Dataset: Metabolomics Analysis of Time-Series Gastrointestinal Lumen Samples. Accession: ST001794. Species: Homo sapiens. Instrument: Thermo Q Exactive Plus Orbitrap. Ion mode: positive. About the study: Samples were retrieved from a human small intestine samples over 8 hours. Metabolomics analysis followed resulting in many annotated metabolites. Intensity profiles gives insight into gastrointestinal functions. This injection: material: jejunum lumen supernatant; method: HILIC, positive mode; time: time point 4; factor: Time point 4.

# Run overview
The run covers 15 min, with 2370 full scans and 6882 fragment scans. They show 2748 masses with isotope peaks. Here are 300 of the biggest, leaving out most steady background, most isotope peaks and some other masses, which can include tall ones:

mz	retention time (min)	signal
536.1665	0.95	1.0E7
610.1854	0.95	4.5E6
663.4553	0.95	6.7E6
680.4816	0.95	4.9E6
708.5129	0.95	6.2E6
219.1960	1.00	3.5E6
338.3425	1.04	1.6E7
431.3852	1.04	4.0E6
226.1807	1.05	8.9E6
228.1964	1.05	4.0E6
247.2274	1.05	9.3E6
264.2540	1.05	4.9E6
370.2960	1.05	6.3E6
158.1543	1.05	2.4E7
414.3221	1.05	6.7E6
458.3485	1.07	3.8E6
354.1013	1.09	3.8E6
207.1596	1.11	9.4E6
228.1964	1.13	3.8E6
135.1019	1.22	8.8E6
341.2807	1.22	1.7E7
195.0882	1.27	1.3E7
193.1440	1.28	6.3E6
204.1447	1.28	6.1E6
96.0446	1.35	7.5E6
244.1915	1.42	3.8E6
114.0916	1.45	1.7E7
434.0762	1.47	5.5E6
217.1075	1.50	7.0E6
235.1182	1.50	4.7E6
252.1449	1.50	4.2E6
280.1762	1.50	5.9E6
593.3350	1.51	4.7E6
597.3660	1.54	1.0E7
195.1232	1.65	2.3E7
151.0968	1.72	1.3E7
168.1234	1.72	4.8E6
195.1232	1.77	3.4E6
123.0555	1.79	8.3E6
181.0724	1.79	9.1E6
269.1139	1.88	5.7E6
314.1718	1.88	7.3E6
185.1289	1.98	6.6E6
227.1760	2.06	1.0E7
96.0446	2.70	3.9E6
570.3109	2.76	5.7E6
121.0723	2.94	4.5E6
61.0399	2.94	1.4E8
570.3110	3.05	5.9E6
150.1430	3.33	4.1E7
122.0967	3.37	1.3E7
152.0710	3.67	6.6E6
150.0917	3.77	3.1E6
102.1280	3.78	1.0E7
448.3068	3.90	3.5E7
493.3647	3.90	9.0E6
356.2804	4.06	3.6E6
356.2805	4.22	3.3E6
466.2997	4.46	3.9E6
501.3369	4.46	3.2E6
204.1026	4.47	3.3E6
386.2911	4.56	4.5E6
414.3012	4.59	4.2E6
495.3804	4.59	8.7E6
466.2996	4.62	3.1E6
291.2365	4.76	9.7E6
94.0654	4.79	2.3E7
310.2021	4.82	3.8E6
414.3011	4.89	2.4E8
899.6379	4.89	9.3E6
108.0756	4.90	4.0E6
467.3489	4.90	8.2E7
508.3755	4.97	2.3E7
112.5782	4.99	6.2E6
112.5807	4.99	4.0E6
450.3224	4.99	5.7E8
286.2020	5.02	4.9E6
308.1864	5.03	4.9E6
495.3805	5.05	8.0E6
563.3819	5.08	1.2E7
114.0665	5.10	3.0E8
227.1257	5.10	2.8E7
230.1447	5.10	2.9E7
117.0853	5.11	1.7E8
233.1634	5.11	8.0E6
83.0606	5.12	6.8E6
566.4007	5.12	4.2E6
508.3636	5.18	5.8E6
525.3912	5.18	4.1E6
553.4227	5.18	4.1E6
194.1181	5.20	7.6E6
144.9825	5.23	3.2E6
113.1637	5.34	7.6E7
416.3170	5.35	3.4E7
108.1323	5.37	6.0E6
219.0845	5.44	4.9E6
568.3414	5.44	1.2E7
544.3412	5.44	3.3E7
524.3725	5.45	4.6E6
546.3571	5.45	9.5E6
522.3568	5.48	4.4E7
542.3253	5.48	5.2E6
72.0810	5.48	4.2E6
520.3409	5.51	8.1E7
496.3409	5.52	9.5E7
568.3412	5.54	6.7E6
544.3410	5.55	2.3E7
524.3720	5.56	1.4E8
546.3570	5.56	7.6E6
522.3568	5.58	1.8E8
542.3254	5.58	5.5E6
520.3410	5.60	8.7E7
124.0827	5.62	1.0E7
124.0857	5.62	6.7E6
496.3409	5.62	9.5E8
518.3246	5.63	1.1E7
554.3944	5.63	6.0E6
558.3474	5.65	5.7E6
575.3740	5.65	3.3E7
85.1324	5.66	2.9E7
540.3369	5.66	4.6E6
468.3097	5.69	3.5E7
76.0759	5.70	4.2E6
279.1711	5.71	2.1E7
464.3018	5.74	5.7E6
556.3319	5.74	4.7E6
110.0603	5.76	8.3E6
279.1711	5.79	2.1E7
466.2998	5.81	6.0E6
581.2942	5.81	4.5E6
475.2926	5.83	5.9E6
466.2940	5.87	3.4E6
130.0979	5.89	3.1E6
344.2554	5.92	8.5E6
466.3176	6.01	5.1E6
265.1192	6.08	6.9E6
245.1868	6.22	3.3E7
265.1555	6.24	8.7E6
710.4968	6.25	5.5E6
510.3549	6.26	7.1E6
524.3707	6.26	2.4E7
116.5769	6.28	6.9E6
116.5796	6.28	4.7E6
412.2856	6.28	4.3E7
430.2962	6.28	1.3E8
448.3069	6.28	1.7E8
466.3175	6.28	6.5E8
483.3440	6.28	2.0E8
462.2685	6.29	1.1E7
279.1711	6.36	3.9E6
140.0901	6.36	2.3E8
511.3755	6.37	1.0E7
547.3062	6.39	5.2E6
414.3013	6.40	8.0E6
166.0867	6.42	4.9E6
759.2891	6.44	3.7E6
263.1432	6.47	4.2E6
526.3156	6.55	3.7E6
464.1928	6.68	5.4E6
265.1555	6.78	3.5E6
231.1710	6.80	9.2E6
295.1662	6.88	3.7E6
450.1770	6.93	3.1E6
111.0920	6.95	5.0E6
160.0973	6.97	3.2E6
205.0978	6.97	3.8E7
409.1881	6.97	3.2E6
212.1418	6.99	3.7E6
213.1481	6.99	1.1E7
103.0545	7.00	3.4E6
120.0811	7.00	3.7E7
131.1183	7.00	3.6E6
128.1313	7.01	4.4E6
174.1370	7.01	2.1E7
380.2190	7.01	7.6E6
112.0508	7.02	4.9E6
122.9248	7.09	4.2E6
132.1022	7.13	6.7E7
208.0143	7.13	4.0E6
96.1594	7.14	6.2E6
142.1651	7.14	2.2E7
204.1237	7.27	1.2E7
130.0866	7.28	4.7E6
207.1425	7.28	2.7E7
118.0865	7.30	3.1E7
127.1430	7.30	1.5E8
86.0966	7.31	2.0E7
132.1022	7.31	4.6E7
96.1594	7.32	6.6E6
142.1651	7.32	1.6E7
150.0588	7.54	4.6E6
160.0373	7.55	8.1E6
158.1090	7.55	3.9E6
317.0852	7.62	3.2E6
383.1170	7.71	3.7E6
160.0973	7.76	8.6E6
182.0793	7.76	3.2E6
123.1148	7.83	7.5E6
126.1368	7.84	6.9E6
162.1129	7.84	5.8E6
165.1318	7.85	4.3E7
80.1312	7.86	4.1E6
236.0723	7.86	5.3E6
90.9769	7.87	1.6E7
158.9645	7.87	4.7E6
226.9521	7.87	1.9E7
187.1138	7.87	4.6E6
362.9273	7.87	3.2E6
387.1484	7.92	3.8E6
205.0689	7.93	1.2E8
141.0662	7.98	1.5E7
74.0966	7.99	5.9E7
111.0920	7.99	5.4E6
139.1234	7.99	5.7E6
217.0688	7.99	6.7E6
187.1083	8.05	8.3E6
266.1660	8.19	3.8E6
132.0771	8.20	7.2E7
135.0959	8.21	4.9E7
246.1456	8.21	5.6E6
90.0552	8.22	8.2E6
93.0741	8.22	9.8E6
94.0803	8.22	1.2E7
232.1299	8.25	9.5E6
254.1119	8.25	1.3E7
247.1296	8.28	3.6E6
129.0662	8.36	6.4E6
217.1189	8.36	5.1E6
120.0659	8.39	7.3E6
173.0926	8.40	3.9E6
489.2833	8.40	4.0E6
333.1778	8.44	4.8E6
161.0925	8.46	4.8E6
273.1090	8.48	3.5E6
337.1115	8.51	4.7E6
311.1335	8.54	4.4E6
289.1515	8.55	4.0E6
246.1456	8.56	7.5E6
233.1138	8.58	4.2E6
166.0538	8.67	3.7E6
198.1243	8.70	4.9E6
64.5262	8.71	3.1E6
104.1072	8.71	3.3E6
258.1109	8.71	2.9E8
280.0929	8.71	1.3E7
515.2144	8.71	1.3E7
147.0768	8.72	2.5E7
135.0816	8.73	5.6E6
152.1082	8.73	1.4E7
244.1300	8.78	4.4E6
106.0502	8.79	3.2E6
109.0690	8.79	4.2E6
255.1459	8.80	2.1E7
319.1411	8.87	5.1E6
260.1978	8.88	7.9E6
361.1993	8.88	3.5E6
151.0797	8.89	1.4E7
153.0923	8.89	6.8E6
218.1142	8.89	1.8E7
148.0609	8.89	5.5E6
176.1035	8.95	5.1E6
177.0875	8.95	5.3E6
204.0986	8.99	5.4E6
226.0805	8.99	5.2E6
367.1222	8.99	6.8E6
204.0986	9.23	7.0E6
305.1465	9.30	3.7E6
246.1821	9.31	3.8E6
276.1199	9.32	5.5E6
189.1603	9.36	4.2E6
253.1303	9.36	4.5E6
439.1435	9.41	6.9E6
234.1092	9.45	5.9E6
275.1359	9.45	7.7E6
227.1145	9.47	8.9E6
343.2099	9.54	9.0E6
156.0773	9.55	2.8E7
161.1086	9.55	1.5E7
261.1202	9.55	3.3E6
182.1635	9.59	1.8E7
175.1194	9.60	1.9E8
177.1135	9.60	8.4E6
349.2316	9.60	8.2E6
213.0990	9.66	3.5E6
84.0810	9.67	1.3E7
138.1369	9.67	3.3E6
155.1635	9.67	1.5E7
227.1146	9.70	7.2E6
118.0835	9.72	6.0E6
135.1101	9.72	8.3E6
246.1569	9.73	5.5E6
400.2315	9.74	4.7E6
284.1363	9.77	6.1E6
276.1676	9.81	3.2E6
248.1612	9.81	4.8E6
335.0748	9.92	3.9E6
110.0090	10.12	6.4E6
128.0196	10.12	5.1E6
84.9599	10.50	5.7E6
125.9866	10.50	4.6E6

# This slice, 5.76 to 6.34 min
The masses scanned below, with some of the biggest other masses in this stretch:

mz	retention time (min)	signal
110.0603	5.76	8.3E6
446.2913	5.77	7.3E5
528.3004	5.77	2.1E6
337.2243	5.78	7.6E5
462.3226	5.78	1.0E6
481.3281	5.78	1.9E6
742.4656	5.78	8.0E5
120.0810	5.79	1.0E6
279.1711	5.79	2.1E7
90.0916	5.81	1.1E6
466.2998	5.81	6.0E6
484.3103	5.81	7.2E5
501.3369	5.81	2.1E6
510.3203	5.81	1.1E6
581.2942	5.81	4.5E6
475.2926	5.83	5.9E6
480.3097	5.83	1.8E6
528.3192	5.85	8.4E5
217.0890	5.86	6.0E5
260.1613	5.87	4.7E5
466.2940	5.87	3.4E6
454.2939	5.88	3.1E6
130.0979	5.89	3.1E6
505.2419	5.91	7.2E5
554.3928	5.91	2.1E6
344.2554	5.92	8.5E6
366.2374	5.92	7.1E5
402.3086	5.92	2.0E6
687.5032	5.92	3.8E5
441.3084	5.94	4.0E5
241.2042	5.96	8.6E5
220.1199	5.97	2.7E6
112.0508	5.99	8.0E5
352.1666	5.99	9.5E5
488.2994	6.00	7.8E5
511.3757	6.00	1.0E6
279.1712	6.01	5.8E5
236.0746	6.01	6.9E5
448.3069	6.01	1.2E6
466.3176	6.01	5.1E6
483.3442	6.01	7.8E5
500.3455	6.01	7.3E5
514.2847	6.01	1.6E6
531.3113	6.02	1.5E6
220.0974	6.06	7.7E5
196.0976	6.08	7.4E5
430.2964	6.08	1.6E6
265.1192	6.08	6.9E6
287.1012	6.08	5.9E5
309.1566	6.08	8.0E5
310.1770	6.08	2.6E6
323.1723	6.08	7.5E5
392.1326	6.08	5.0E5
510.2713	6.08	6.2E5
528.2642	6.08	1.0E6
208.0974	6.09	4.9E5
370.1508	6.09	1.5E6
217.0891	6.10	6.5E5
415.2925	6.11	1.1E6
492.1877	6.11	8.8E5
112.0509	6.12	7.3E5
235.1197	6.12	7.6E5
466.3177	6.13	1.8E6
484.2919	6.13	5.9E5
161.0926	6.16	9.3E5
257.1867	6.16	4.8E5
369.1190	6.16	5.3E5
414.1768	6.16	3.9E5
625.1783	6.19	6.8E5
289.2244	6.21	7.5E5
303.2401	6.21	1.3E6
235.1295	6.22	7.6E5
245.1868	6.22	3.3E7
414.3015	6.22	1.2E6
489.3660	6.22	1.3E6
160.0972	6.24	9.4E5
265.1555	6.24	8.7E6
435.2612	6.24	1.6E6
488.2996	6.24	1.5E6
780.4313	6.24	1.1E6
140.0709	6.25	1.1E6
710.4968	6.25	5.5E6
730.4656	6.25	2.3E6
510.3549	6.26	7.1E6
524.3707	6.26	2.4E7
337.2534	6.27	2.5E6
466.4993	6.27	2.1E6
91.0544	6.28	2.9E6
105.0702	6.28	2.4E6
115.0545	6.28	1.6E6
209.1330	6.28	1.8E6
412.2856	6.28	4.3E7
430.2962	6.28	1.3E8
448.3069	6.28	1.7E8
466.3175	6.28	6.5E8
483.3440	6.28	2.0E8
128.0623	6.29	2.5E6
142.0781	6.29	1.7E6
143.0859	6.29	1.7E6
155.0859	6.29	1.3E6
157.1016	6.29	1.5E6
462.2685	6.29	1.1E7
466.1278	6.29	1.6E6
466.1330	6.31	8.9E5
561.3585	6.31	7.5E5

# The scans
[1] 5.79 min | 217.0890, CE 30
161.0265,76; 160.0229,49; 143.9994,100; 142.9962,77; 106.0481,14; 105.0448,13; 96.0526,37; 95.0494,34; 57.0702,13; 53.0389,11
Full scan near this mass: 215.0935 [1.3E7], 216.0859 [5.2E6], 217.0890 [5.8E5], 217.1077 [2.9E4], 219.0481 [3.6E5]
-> Probably not a sample metabolite as such: magnesium adduct ion, MgC4H16N3O4Na+.

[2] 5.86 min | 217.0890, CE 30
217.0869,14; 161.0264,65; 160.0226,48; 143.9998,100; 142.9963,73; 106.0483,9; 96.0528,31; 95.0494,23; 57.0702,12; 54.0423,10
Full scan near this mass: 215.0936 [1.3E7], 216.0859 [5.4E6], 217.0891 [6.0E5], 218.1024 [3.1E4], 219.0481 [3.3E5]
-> Probably not a sample metabolite as such: magnesium adduct ion, MgC4H16N3O4Na+.

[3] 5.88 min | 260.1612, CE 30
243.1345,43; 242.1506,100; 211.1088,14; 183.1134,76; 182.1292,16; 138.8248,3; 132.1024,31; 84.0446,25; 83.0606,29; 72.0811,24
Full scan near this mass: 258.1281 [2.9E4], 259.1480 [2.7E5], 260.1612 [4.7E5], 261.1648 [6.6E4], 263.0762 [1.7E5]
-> Likely formula C11H21N3O4 ([M+H]+, ion C11H22N3O4+). Class: Carboxylic acids and derivatives.
Chance of each structure for C11H21N3O4 [M+H]+: COC(=O)C(NC(=O)C(N)CCC(N)=O)C(C)C (in silico): 12%; not listed: 88%
Peak assignments: 72.0811: C4H10N+; 83.0606: C4H7N2+; 84.0446: C4H6NO+; 132.1024: C6H14NO2+; 182.1292: C9H16N3O+ loss of C2H6O3; 183.1134: C9H15N2O2+ loss of C2H7NO2; 211.1088: C10H15N2O3+; 242.1506: C11H20N3O3+ loss of H2O; 243.1345: C11H19N2O4+ loss of NH3

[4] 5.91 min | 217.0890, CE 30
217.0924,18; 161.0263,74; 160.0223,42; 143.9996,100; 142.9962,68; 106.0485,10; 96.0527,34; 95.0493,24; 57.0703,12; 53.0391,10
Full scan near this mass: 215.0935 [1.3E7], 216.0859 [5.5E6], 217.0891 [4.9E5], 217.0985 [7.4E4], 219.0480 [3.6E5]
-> Probably not a sample metabolite as such: magnesium adduct ion, MgC4H16N3O4Na+.

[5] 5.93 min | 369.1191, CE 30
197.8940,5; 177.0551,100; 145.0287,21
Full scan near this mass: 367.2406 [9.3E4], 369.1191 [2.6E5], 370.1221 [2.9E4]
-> Likely 3-O-Feruloylquinic acid, COc1cc(C=CC(=O)OC2CC(O)(C(=O)O)CC(O)C2O)ccc1O or a close isomer (C17H20O9, [M+H]+).
Chance of each structure for C17H20O9 [M+H]+: 3-O-Feruloylquinic acid, COc1cc(C=CC(=O)OC2CC(O)(C(=O)O)CC(O)C2O)ccc1O: 21%; not listed: 79%
Peak assignments: 145.0287: C9H5O2+; 177.0551: C10H9O3+

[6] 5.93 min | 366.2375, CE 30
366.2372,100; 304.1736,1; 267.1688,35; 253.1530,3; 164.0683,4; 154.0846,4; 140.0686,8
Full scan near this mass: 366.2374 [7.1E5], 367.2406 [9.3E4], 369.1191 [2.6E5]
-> Likely formula C17H33N3O4 ([M+Na]+, ion C17H33N3NaO4+).
Peak assignments: 140.0686: C5H11NNaO2+; 154.0846: C6H13NNaO2+; 164.0683: C7H11NNaO2+; 253.1530: C11H22N2NaO3+; 267.1688: C12H24N2NaO3+ loss of C5H9NO; 366.2372: precursor

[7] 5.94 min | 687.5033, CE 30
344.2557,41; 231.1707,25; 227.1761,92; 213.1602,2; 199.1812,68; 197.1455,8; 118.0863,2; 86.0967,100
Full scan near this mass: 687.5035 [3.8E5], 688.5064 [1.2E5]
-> Comes out with scan 6, and the two masses fit one molecule, C17H33N3O4, as [M+Na]+ there and [2M+H]+ here. So this ion is probably C34H67N6O8+.
Chance of each structure for C17H33N3O4 [2M+H]+: Leu-Leu-Val, CC(C)CC(N)C(=O)NC(CC(C)C)C(=O)NC(C(=O)O)C(C)C: 10%; Leu-Ile-Val, CCC(C)C(NC(=O)C(N)CC(C)C)C(=O)NC(C(=O)O)C(C)C: 3%; Ile-Leu-Val, CCC(C)C(N)C(=O)NC(CC(C)C)C(=O)NC(C(=O)O)C(C)C: 3%; not listed: 84%
Peak assignments: 86.0967: C5H12N+; 199.1812: C11H23N2O+; 227.1761: C12H23N2O2+; 231.1707: C11H23N2O3+; 344.2557: C17H34N3O4+

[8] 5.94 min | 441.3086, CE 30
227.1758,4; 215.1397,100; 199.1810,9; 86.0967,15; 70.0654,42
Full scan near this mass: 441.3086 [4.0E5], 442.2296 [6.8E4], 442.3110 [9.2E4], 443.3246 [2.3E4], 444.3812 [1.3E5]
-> Likely formula C22H40N4O5 ([M+H]+, ion C22H41N4O5+). Class: Polypeptides.
Chance of each structure for C22H40N4O5 [M+H]+: CCC(C)C(NC(=O)C(N)CC(C)C)C(=O)N1CCCC1C(=O)NC(C(=O)O)C(C)C (in silico): 4%; CC(C)CC(N)C(=O)NC(CC(C)C)C(=O)N1CCCC1C(=O)NC(C(=O)O)C(C)C (in silico): 3%; CCC(C)C(N)C(=O)NC(C(=O)N1CCCC1C(=O)NC(C(=O)O)C(C)C)C(C)CC (in silico): 3%; not listed: 90%
Peak assignments: 70.0654: C4H8N+; 86.0967: C5H12N+; 199.1810: C11H23N2O+; 215.1397: C10H19N2O3+

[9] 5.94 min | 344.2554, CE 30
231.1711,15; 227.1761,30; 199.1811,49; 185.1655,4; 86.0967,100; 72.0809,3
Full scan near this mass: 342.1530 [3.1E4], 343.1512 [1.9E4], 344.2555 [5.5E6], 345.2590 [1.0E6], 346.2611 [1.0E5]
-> Comes out with scan 6, and the two masses fit one molecule, C17H33N3O4, as [M+Na]+ there and [M+H]+ here. So this ion is probably C17H34N3O4+.
Peak assignments: 86.0967: C5H12N+; 199.1811: C11H23N2O+; 227.1761: C12H23N2O2+; 231.1711: C11H23N2O3+

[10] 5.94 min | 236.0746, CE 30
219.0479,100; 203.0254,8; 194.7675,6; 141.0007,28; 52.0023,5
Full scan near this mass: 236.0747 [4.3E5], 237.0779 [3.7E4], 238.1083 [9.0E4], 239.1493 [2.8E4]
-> Likely Diphenylsulfone, O=S(=O)(c1ccccc1)c1ccccc1 (C12H10O2S, [M+NH4]+). Class: Benzene and substituted derivatives. A better scan would help confirm this.
Chance of each structure for C12H10O2S [M+NH4]+: Diphenylsulfone, O=S(=O)(c1ccccc1)c1ccccc1: 89%; not listed: 11%
Peak assignments: 141.0007: C6H5O2S+ loss of C6H9N; 219.0479: C12H11O2S+ loss of NH3

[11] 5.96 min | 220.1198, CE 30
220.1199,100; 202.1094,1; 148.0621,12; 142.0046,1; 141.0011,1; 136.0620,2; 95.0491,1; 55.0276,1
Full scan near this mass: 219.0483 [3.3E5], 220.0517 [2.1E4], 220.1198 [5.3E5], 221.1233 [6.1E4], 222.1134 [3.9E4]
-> The ion is C10H14N5O+. Class: Imidazopyrimidines.
Peak assignments: 95.0491: C6H7O+; 136.0620: C5H6N5+ loss of C5H8O; 148.0621: C6H6N5+ loss of C4H8O; 202.1094: C10H12N5+ loss of H2O; 220.1199: precursor

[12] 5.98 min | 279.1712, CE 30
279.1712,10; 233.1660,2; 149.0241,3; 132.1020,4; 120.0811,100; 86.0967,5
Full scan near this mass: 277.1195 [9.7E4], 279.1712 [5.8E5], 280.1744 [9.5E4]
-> [M+H]+ of C15H22N2O3; a weak lead is H-Phe-Leu-OH, CC(C)CC(NC(=O)C(N)Cc1ccccc1)C(=O)O or something close to it. Class: Carboxylic acids and derivatives.
Peak assignments: 86.0967: C5H12N+; 120.0811: C8H10N+; 132.1020: C6H14NO2+; 279.1712: precursor

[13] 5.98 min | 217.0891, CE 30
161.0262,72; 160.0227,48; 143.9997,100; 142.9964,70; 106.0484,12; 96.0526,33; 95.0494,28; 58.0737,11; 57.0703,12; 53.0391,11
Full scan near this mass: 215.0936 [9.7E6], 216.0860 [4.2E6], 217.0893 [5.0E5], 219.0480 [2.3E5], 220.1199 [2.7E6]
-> Probably not a sample metabolite as such: magnesium adduct ion, MgC4H16N3O4Na+.

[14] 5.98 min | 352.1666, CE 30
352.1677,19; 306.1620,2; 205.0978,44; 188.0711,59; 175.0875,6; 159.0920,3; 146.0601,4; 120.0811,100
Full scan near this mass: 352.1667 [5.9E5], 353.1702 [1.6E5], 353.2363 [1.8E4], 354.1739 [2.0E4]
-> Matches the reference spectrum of H-phe-trp-oh. Formula C20H21N3O3, ion [M+H]+, structure N(C(=O)C(N)Cc1ccccc1)C(Cc1c[nH]c2ccccc12)C(=O)O. Compound class: Carboxylic acids and derivatives.
Peak assignments: 120.0811: C8H10N+ phenylalanine immonium; 146.0601: C9H8NO+; 159.0920: C10H11N2+ tryptophan immonium; 175.0875: C10H11N2O+; 188.0711: C11H10NO2+; 205.0978: C11H13N2O2+; 352.1677: precursor

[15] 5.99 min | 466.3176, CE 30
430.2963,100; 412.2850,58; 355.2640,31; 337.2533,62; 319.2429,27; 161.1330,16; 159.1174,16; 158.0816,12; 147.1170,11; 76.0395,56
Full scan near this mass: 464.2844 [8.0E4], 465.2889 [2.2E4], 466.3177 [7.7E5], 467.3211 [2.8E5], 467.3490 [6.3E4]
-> Tentatively glycohyocholic acid, CC(CCC(=O)NCC(=O)O)C1CCC2C3C(O)C(O)C4CC(O)CCC4(C)C3CCC12C (C26H43NO6, [M+H]+). Class: Steroids and steroid derivatives.
Chance of each structure for C26H43NO6 [M+H]+: glycohyocholic acid, CC(CCC(=O)NCC(=O)O)C1CCC2C3C(O)C(O)C4CC(O)CCC4(C)C3CCC12C: 69%; not listed: 31%
Peak assignments: 76.0395: C2H6NO2+; 147.1170: C11H15+; 158.0816: C7H12NO3+; 159.1174: C12H15+; 161.1330: C12H17+; 319.2429: C24H31+; 337.2533: C24H33O+; 355.2640: C24H35O2+; 412.2850: C26H38NO3+ loss of 3 H2O; 430.2963: C26H40NO4+ loss of 2 H2O

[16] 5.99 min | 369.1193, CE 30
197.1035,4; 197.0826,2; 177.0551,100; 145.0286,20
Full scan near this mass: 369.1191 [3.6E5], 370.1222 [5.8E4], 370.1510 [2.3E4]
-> Likely 3-O-Feruloylquinic acid, COc1cc(C=CC(=O)OC2CC(O)(C(=O)O)CC(O)C2O)ccc1O or a close isomer (C17H20O9, [M+H]+).
Chance of each structure for C17H20O9 [M+H]+: 3-O-Feruloylquinic acid, COc1cc(C=CC(=O)OC2CC(O)(C(=O)O)CC(O)C2O)ccc1O: 21%; not listed: 79%
Peak assignments: 145.0286: C9H5O2+; 177.0551: C10H9O3+

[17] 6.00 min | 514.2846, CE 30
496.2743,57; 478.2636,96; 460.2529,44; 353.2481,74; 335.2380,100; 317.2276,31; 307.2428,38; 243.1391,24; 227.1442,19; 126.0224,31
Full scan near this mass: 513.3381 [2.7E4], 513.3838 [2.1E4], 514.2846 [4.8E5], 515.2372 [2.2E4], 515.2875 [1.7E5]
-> The ion is C26H44NO7S+. Class: Steroids and steroid derivatives.
Peak assignments: 126.0224: C2H8NO3S+; 227.1442: C16H19O+; 243.1391: C16H19O2+; 307.2428: C23H31+; 317.2276: C24H29+; 335.2380: C24H31O+; 353.2481: C24H33O2+; 460.2529: C26H38NO4S+ loss of 3 H2O; 478.2636: C26H40NO5S+ loss of 2 H2O; 496.2743: C26H42NO6S+ loss of H2O

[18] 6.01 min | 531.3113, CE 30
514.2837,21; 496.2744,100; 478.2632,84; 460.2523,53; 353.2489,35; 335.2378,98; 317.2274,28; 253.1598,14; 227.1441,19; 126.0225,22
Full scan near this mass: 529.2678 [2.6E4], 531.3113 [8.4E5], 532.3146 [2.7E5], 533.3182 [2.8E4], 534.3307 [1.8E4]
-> Likely formula C26H43NO7S ([M+NH4]+, ion C26H47N2O7S+). Class: Steroids and steroid derivatives.
Chance of each structure for C26H43NO7S [M+NH4]+: 7-oxo-taurodeoxycholate, CC(CCC(=O)NCCS(=O)(=O)O)C1CCC2C3C(=O)CC4CC(O)CCC4(C)C3CC(O)C12C: 44%; not listed: 56%
Peak assignments: 126.0225: C2H8NO3S+; 227.1441: C16H19O+; 253.1598: C18H21O+; 460.2523: C26H38NO4S+; 478.2632: C26H40NO5S+ loss of 2 H2O + NH3; 496.2744: C26H42NO6S+ loss of H2O + NH3; 514.2837: C26H44NO7S+ loss of NH3

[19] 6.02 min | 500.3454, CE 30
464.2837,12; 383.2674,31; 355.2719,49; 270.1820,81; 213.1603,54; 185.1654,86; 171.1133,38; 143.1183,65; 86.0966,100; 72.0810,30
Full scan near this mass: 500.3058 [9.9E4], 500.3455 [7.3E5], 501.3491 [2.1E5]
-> Likely formula C24H45N5O6 ([M+H]+, ion C24H46N5O6+). Class: Polypeptides.
Peak assignments: 72.0810: C4H10N+; 86.0966: C5H12N+; 143.1183: C7H15N2O+; 171.1133: C8H15N2O2+; 185.1654: C10H21N2O+; 213.1603: C11H21N2O2+; 270.1820: C13H24N3O3+; 355.2719: C18H35N4O3+

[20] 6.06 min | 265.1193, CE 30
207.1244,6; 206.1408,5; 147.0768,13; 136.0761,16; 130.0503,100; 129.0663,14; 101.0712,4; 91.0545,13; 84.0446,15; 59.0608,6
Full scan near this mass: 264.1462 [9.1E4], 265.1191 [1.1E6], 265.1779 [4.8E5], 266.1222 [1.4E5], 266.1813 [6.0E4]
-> Phenylacetylglutamine, C13H16N2O4, [M+H]+, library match (level 2). SMILES NC(=O)CCC(NC(=O)Cc1ccccc1)C(=O)O. Class: Organic acids and derivatives > Carboxylic acids and derivatives.
Peak assignments: 84.0446: C4H6NO+; 91.0545: C7H7+ benzyl/tropylium; 101.0712: C4H9N2O+; 129.0663: C5H9N2O2+; 130.0503: C5H8NO3+; 136.0761: C8H10NO+; 147.0768: C5H11N2O3+

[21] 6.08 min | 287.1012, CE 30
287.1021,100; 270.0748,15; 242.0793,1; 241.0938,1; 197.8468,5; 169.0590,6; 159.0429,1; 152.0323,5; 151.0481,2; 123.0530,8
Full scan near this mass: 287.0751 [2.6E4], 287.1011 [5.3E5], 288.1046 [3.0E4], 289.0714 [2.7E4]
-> Appears at about the same time as scan 20, and the two masses fit one molecule, C13H16N2O4, as [M+H]+ there and [M+Na]+ here. Neutral formula C13H16N2O4 ([M+Na]+); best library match Phenylacetylglutamine, SMILES N(C(=O)Cc1ccccc1)C(CCC(N)=O)C(=O)O. Class: Organic acids and derivatives / Carboxylic acids and derivatives.
Peak assignments: 123.0530: C4H8N2NaO+; 151.0481: C5H8N2NaO2+; 152.0323: C5H7NNaO3+; 169.0590: C5H10N2NaO3+; 270.0748: C13H13NNaO4+ loss of NH3; 287.1021: precursor

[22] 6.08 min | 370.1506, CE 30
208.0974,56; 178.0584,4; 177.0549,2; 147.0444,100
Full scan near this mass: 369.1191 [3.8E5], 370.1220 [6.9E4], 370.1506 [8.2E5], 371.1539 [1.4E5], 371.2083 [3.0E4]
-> The ion is C17H24NO8+.
Peak assignments: 147.0444: C9H7O2+; 208.0974: C11H14NO3+

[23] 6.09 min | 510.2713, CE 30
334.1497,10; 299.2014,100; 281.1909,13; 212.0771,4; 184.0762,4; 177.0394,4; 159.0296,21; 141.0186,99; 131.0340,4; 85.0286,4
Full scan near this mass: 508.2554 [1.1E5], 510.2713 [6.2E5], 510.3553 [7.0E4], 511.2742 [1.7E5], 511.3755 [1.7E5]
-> Ion formula probably C26H40NO9+.
Peak assignments: 85.0286: C4H5O2+; 141.0186: C6H5O4+; 159.0296: C6H7O5+; 184.0762: C12H10NO+; 212.0771: C6H14NO7+; 281.1909: C20H25O+; 299.2014: C20H27O2+; 334.1497: C14H24NO8+

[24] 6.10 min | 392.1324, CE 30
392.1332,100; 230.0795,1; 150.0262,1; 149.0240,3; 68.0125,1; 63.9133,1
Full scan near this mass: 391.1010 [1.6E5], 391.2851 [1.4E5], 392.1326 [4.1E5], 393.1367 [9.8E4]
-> Likely formula C17H23NO8 ([M+Na]+, ion C17H23NNaO8+). Another ion of the same compound would help confirm this.
Peak assignments: 68.0125: C3H2NO+; 149.0240: C8H5O3+; 230.0795: C11H13NNaO3+; 392.1332: precursor

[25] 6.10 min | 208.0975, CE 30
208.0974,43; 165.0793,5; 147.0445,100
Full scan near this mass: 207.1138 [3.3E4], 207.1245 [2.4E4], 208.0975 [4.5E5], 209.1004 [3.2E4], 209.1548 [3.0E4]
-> Elutes with scan 22, which has this ion among its fragments, so it may be a piece formed before the scan. Without that clue: The ion is C11H14NO3+. Class: Cinnamic acids and derivatives.
Peak assignments: 147.0445: C9H7O2+ loss of C2H7NO; 208.0974: precursor

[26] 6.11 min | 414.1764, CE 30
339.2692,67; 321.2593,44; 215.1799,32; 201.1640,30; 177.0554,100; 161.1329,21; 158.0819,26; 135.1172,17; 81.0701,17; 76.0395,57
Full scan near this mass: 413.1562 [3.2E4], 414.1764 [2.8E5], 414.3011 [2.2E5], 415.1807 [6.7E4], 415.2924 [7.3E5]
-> Ion formula probably C19H28NO9+. A better scan would help confirm this.
Peak assignments: 81.0701: C6H9+; 135.1172: C10H15+; 158.0819: C7H12NO3+; 161.1329: C12H17+; 177.0554: C10H9O3+; 201.1640: C15H21+; 215.1799: C16H23+

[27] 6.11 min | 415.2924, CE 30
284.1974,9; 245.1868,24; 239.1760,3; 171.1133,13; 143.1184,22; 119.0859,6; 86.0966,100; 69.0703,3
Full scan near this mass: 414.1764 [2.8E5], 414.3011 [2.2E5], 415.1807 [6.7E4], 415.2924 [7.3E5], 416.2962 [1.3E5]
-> Likely formula C20H38N4O5 ([M+H]+, ion C20H39N4O5+). Class: Polypeptides.
Peak assignments: 86.0966: C5H12N+; 119.0859: C9H11+; 143.1184: C7H15N2O+; 171.1133: C8H15N2O2+; 245.1868: C12H25N2O3+; 284.1974: C14H26N3O3+

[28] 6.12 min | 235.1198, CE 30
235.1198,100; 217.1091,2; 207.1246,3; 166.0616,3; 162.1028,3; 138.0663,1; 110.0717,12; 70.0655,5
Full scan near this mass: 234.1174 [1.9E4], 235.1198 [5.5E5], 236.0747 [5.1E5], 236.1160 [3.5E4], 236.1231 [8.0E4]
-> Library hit: Cyclo(his-pro); C11H14N4O2; [M+H]+; O=C1NC(Cc2cnc[nH]2)C(=O)N2CCCC12. Belongs to Carboxylic acids and derivatives.
Peak assignments: 70.0655: C4H8N+ pyrrolinium (proline/pyrrolidine immonium); 110.0717: C5H8N3+ histidine immonium; 138.0663: C6H8N3O+ loss of C5H7NO; 162.1028: C9H12N3+ loss of C2H3NO2; 166.0616: C7H8N3O2+ loss of C4H7N; 207.1246: C10H15N4O+ loss of CO; 217.1091: C11H13N4O+ loss of H2O; 235.1198: precursor

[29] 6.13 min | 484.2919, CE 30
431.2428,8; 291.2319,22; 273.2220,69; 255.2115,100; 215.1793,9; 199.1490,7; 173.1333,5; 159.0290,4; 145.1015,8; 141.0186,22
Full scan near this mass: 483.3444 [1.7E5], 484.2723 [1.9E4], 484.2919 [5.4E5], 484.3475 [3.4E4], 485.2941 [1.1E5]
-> The ion is C25H42NO8+. Class: Steroids and steroid derivatives.
Peak assignments: 141.0186: C6H5O4+; 145.1015: C11H13+; 159.0290: C6H7O5+; 173.1333: C13H17+; 199.1490: C15H19+; 215.1793: C16H23+; 255.2115: C19H27+; 273.2220: C19H29O+; 291.2319: C19H31O2+; 431.2428: C25H35O6+ loss of 2 H2O + NH3

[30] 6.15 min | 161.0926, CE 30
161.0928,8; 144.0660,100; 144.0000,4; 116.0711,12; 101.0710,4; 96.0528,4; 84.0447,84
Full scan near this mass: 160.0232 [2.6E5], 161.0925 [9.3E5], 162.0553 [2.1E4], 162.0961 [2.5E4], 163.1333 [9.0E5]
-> The ion is C6H13N2O3+. Class: Carboxylic acids and derivatives.
Peak assignments: 84.0447: C4H6NO+ loss of C2H7NO2; 101.0710: C4H9N2O+ loss of C2H4O2; 116.0711: C5H10NO2+ loss of CH3NO; 144.0660: C6H10NO3+ loss of NH3; 161.0928: precursor

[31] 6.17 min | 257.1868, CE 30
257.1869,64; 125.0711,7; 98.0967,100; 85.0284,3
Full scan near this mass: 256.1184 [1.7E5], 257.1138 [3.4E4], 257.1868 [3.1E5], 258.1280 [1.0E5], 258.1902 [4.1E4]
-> The ion is C13H25N2O3+.
Peak assignments: 98.0967: C6H12N+; 125.0711: C6H9N2O+; 257.1869: precursor

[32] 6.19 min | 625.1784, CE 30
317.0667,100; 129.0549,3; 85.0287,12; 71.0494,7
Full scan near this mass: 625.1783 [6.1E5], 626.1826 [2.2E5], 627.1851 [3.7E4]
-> The ion is C28H33O16+. Class: Flavonoids.
Peak assignments: 71.0494: C4H7O+; 85.0287: C4H5O2+; 317.0667: C16H13O7+

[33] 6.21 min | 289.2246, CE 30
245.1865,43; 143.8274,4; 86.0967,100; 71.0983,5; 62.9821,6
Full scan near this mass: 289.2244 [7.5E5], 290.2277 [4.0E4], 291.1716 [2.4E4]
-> Fragments with one fitting formula: 86.0967 C5H12N+. Tentative formulas, best first: C13H29N4O3+ 0.30.

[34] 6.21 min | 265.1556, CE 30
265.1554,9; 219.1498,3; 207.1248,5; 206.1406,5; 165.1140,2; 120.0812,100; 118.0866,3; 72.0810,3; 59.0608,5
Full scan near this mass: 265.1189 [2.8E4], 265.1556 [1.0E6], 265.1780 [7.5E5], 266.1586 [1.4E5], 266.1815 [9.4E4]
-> The ion is C14H21N2O3+. Class: Carboxylic acids and derivatives.
Peak assignments: 59.0608: C2H7N2+; 120.0812: C8H10N+; 265.1554: precursor

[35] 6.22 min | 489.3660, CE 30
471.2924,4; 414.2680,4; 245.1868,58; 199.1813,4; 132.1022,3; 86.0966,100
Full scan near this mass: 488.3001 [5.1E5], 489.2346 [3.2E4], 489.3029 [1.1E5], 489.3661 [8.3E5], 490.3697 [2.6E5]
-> The ion is C24H49N4O6+. Class: Carboxylic acids and derivatives.
Peak assignments: 86.0966: C5H12N+; 245.1868: C12H25N2O3+

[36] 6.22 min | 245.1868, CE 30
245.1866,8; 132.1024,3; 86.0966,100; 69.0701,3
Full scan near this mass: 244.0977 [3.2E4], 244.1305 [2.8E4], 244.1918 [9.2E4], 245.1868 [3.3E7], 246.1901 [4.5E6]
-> The ion is C12H25N2O3+. Class: Carboxylic acids and derivatives.
Peak assignments: 86.0966: C5H12N+; 245.1866: precursor

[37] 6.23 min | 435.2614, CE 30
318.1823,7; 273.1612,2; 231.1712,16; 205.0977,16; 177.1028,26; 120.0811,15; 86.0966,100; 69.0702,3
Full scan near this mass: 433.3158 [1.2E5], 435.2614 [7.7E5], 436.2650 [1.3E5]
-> Likely formula C22H34N4O5 ([M+H]+, ion C22H35N4O5+). Class: Polypeptides.
Peak assignments: 86.0966: C5H12N+; 120.0811: C8H10N+; 177.1028: C10H13N2O+; 205.0977: C11H13N2O2+; 231.1712: C11H23N2O3+; 318.1823: C17H24N3O3+

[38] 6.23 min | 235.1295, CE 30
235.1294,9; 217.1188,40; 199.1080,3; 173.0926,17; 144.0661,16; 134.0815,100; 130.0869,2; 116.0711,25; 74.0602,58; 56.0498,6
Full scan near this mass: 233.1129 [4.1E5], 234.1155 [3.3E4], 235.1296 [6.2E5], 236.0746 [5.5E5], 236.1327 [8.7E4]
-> Likely formula C9H18N2O5 ([M+H]+, ion C9H19N2O5+). Class: Carboxylic acids and derivatives.
Chance of each structure for C9H18N2O5 [M+H]+: COC(=O)C(NC(=O)C(N)C(C)O)C(C)O (in silico): 13%; not listed: 87%
Peak assignments: 56.0498: C3H6N+; 74.0602: C3H8NO+; 116.0711: C5H10NO2+; 134.0815: C5H12NO3+; 144.0661: C6H10NO3+ loss of C3H9NO2; 173.0926: C7H13N2O3+ loss of C2H6O2; 217.1188: C9H17N2O4+ loss of H2O; 235.1294: precursor

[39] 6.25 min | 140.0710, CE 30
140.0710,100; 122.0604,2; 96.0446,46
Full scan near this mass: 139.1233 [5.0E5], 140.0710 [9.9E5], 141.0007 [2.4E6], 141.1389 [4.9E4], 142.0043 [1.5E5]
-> The ion is C7H10NO2+.
Peak assignments: 96.0446: C5H6NO+ loss of C2H4O; 140.0710: precursor

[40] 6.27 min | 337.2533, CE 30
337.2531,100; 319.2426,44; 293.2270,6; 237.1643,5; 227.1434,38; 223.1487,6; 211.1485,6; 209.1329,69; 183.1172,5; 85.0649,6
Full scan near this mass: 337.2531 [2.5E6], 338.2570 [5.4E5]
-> Ion formula probably C24H33O+. May be an in-source fragment.
Peak assignments: 85.0649: C5H9O+; 183.1172: C14H15+; 209.1329: C16H17+; 211.1485: C16H19+; 223.1487: C17H19+; 227.1434: C16H19O+; 237.1643: C18H21+; 293.2270: C22H29+ loss of C2H4O; 319.2426: C24H31+ loss of H2O; 337.2531: precursor

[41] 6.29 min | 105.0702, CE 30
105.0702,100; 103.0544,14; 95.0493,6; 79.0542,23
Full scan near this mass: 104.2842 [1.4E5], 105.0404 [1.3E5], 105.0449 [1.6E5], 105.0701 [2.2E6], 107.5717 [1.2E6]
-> The ion is C8H9+.
Peak assignments: 79.0542: C6H7+ loss of C2H2; 105.0702: precursor

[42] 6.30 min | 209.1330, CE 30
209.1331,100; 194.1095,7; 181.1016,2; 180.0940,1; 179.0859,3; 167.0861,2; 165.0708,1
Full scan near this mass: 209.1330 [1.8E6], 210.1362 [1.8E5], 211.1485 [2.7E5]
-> Comes out with scan 40, which has this ion among its fragments, so it may be a piece formed before the scan. Going by this scan only: The ion is C16H17+. May be an in-source fragment.
Peak assignments: 165.0708: C13H9+ loss of C3H8; 167.0861: C13H11+ loss of C3H6; 179.0859: C14H11+ loss of C2H6; 180.0940: C14H12+•; 181.1016: C14H13+ loss of C2H4; 194.1095: C15H14+•; 209.1331: precursor

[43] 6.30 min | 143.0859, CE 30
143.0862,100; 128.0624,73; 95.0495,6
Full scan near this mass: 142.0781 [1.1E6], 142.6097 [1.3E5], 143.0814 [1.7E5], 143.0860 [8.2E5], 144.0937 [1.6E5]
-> The ion is C11H11+.
Peak assignments: 128.0624: C10H8+•; 143.0862: precursor

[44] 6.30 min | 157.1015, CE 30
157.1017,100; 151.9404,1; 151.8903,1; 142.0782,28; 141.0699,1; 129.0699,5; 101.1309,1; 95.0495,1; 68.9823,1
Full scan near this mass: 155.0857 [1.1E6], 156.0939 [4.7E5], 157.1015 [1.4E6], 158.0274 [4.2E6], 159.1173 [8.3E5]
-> The ion is C12H13+.
Peak assignments: 129.0699: C10H9+ loss of C2H4; 142.0782: C11H10+•; 157.1017: precursor

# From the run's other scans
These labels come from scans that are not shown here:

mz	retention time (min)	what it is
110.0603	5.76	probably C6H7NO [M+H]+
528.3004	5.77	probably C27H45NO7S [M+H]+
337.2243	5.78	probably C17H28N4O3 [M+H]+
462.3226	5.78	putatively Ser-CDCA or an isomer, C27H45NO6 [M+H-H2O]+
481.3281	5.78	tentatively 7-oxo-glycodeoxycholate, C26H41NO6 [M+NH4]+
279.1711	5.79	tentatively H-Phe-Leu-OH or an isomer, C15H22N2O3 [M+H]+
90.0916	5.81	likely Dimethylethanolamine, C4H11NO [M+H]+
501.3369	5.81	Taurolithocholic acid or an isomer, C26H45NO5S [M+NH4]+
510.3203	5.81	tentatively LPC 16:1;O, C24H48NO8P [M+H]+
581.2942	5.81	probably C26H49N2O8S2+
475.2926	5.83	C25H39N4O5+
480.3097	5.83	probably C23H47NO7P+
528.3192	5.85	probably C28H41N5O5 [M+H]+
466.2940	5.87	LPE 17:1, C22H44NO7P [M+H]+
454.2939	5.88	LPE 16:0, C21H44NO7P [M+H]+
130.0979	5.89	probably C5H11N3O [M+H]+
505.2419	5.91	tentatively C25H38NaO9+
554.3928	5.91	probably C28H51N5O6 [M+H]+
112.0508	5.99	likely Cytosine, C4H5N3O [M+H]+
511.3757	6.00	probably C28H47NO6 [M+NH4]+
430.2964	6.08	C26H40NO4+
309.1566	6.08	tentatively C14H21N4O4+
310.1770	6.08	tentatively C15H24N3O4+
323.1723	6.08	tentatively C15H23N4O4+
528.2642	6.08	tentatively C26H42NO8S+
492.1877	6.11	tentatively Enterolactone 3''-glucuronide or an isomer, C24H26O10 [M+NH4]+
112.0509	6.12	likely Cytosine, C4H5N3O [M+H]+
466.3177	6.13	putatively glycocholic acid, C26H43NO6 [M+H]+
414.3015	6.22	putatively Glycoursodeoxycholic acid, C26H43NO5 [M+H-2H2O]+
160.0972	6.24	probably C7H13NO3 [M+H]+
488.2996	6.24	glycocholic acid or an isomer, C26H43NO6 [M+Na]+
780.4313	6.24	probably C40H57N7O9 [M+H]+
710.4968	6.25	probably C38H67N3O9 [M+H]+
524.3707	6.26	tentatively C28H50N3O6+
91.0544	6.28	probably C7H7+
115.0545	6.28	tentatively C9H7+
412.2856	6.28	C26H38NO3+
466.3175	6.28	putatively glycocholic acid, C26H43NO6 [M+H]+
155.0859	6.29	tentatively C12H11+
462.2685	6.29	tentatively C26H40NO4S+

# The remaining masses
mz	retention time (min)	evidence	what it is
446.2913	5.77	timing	probably [M+H-H2O]+ of the molecule that gives 481.3281 (tentatively 7-oxo-glycodeoxycholate)
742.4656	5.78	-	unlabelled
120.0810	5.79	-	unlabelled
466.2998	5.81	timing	probably [M+H-H2O]+ of the molecule that gives 501.3369 (Taurolithocholic acid or an isomer)
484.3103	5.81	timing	probably [M+H]+ of the molecule that gives 501.3369 (Taurolithocholic acid or an isomer)
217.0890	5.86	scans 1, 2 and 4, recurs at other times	probably a magnesium adduct ion (perhaps background, or a peak's tail)
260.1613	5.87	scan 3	probably C11H21N3O4 [M+H]+
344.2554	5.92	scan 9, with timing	probably [M+H]+ of the molecule that gives 366.2374 (C17H33N3O4)
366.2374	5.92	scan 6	probably C17H33N3O4 [M+Na]+
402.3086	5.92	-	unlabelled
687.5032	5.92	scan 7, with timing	probably [2M+H]+ of the molecule that gives 366.2374 (C17H33N3O4)
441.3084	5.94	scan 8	probably C22H40N4O5 [M+H]+
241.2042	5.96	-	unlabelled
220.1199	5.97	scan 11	C10H14N5O+
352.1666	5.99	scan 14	putatively H-phe-trp-oh, C20H21N3O3 [M+H]+
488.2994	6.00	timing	probably [M+Na]+ of the molecule that gives 466.3176 (tentatively glycohyocholic acid)
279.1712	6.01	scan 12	tentatively H-Phe-Leu-OH or an isomer, C15H22N2O3 [M+H]+
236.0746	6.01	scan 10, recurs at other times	likely Diphenylsulfone, C12H10O2S [M+NH4]+, usually a lab contaminant (perhaps background, or a peak's tail)
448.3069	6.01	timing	probably [M+H-H2O]+ of the molecule that gives 466.3176 (tentatively glycohyocholic acid)
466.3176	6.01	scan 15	tentatively glycohyocholic acid, C26H43NO6 [M+H]+
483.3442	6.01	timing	probably [M+NH4]+ of the molecule that gives 466.3176 (tentatively glycohyocholic acid)
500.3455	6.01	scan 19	probably C24H45N5O6 [M+H]+
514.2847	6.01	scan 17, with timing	probably [M+H]+ of the molecule that gives 531.3113 (C26H43NO7S)
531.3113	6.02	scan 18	probably C26H43NO7S [M+NH4]+
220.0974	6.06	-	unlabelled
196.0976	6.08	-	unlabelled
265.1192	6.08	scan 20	putatively Phenylacetylglutamine, C13H16N2O4 [M+H]+
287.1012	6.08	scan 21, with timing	probably [M+Na]+ of the molecule that gives 265.1192 (putatively Phenylacetylglutamine)
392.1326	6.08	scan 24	probably C17H23NO8 [M+Na]+
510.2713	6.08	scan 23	tentatively C26H40NO9+
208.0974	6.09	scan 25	C11H14NO3+
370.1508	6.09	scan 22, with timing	probably [M+H]+ of the molecule that gives 392.1326 (C17H23NO8)
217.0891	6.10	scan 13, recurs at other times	probably a magnesium adduct ion (perhaps background, or a peak's tail)
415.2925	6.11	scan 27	probably C20H38N4O5 [M+H]+
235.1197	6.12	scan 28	putatively Cyclo(his-pro), C11H14N4O2 [M+H]+
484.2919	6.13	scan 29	C25H42NO8+
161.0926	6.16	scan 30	C6H13N2O3+
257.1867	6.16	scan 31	C13H25N2O3+
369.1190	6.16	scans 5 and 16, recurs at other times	likely 3-O-Feruloylquinic acid or an isomer, C17H20O9 [M+H]+ (perhaps background, or a peak's tail)
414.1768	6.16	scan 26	tentatively C19H28NO9+
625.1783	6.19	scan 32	C28H33O16+
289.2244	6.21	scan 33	unlabelled
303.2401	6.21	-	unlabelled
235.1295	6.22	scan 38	probably C9H18N2O5 [M+H]+
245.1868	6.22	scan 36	C12H25N2O3+
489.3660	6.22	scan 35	C24H49N4O6+
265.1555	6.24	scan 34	C14H21N2O3+
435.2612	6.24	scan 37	probably C22H34N4O5 [M+H]+
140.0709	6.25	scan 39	C7H10NO2+
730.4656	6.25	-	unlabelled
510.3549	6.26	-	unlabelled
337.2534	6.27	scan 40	tentatively C24H33O+
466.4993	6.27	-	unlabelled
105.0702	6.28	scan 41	C8H9+
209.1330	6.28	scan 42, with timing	C16H17+, probably an in-source fragment of the molecule that gives 337.2534 (tentatively C24H33O+)
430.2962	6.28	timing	probably [M+H-2H2O]+ of the molecule that gives 466.3175 (putatively glycocholic acid)
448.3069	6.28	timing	probably [M+H-H2O]+ of the molecule that gives 466.3175 (putatively glycocholic acid)
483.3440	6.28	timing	probably [M+NH4]+ of the molecule that gives 466.3175 (putatively glycocholic acid)
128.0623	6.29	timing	probably an in-source fragment of the molecule that gives 143.0859 (C11H11+)
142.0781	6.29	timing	probably an in-source fragment of the molecule that gives 157.1016 (C12H13+)
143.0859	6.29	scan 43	C11H11+
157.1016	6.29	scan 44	C12H13+
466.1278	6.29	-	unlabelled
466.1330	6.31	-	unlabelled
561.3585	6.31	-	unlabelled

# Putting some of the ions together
- At 5.78 min, 2 masses probably come from one molecule, tentatively 7-oxo-glycodeoxycholate (C26H41NO6): 481.3281 [M+NH4]+ and 446.2913 [M+H-H2O]+.
- At 5.81 min, 3 masses probably come from one molecule, Taurolithocholic acid or an isomer (C26H45NO5S): 501.3369 [M+NH4]+, 484.3103 [M+H]+ and 466.2998 [M+H-H2O]+.
- At 5.92 min, 3 masses probably come from one molecule, C17H33N3O4: 366.2374 [M+Na]+, 344.2554 [M+H]+ and 687.5032 [2M+H]+.
- At 6.01 min, 4 masses probably come from one molecule, tentatively glycohyocholic acid (C26H43NO6): 466.3176 [M+H]+, 488.2994 [M+Na]+, 483.3442 [M+NH4]+ and 448.3069 [M+H-H2O]+.
- At 6.02 min, 2 masses probably come from one molecule, C26H43NO7S: 531.3113 [M+NH4]+ and 514.2847 [M+H]+.
- At 6.08 min, 2 masses probably come from one molecule, putatively Phenylacetylglutamine (C13H16N2O4): 265.1192 [M+H]+ and 287.1012 [M+Na]+.
- At 6.08 min, 2 masses probably come from one molecule, C17H23NO8: 392.1326 [M+Na]+ and 370.1508 [M+H]+.
- At 6.28 min, 4 masses probably come from one molecule, putatively glycocholic acid (C26H43NO6): 466.3175 [M+H]+, 483.3440 [M+NH4]+, 448.3069 [M+H-H2O]+ and 430.2962 [M+H-2H2O]+.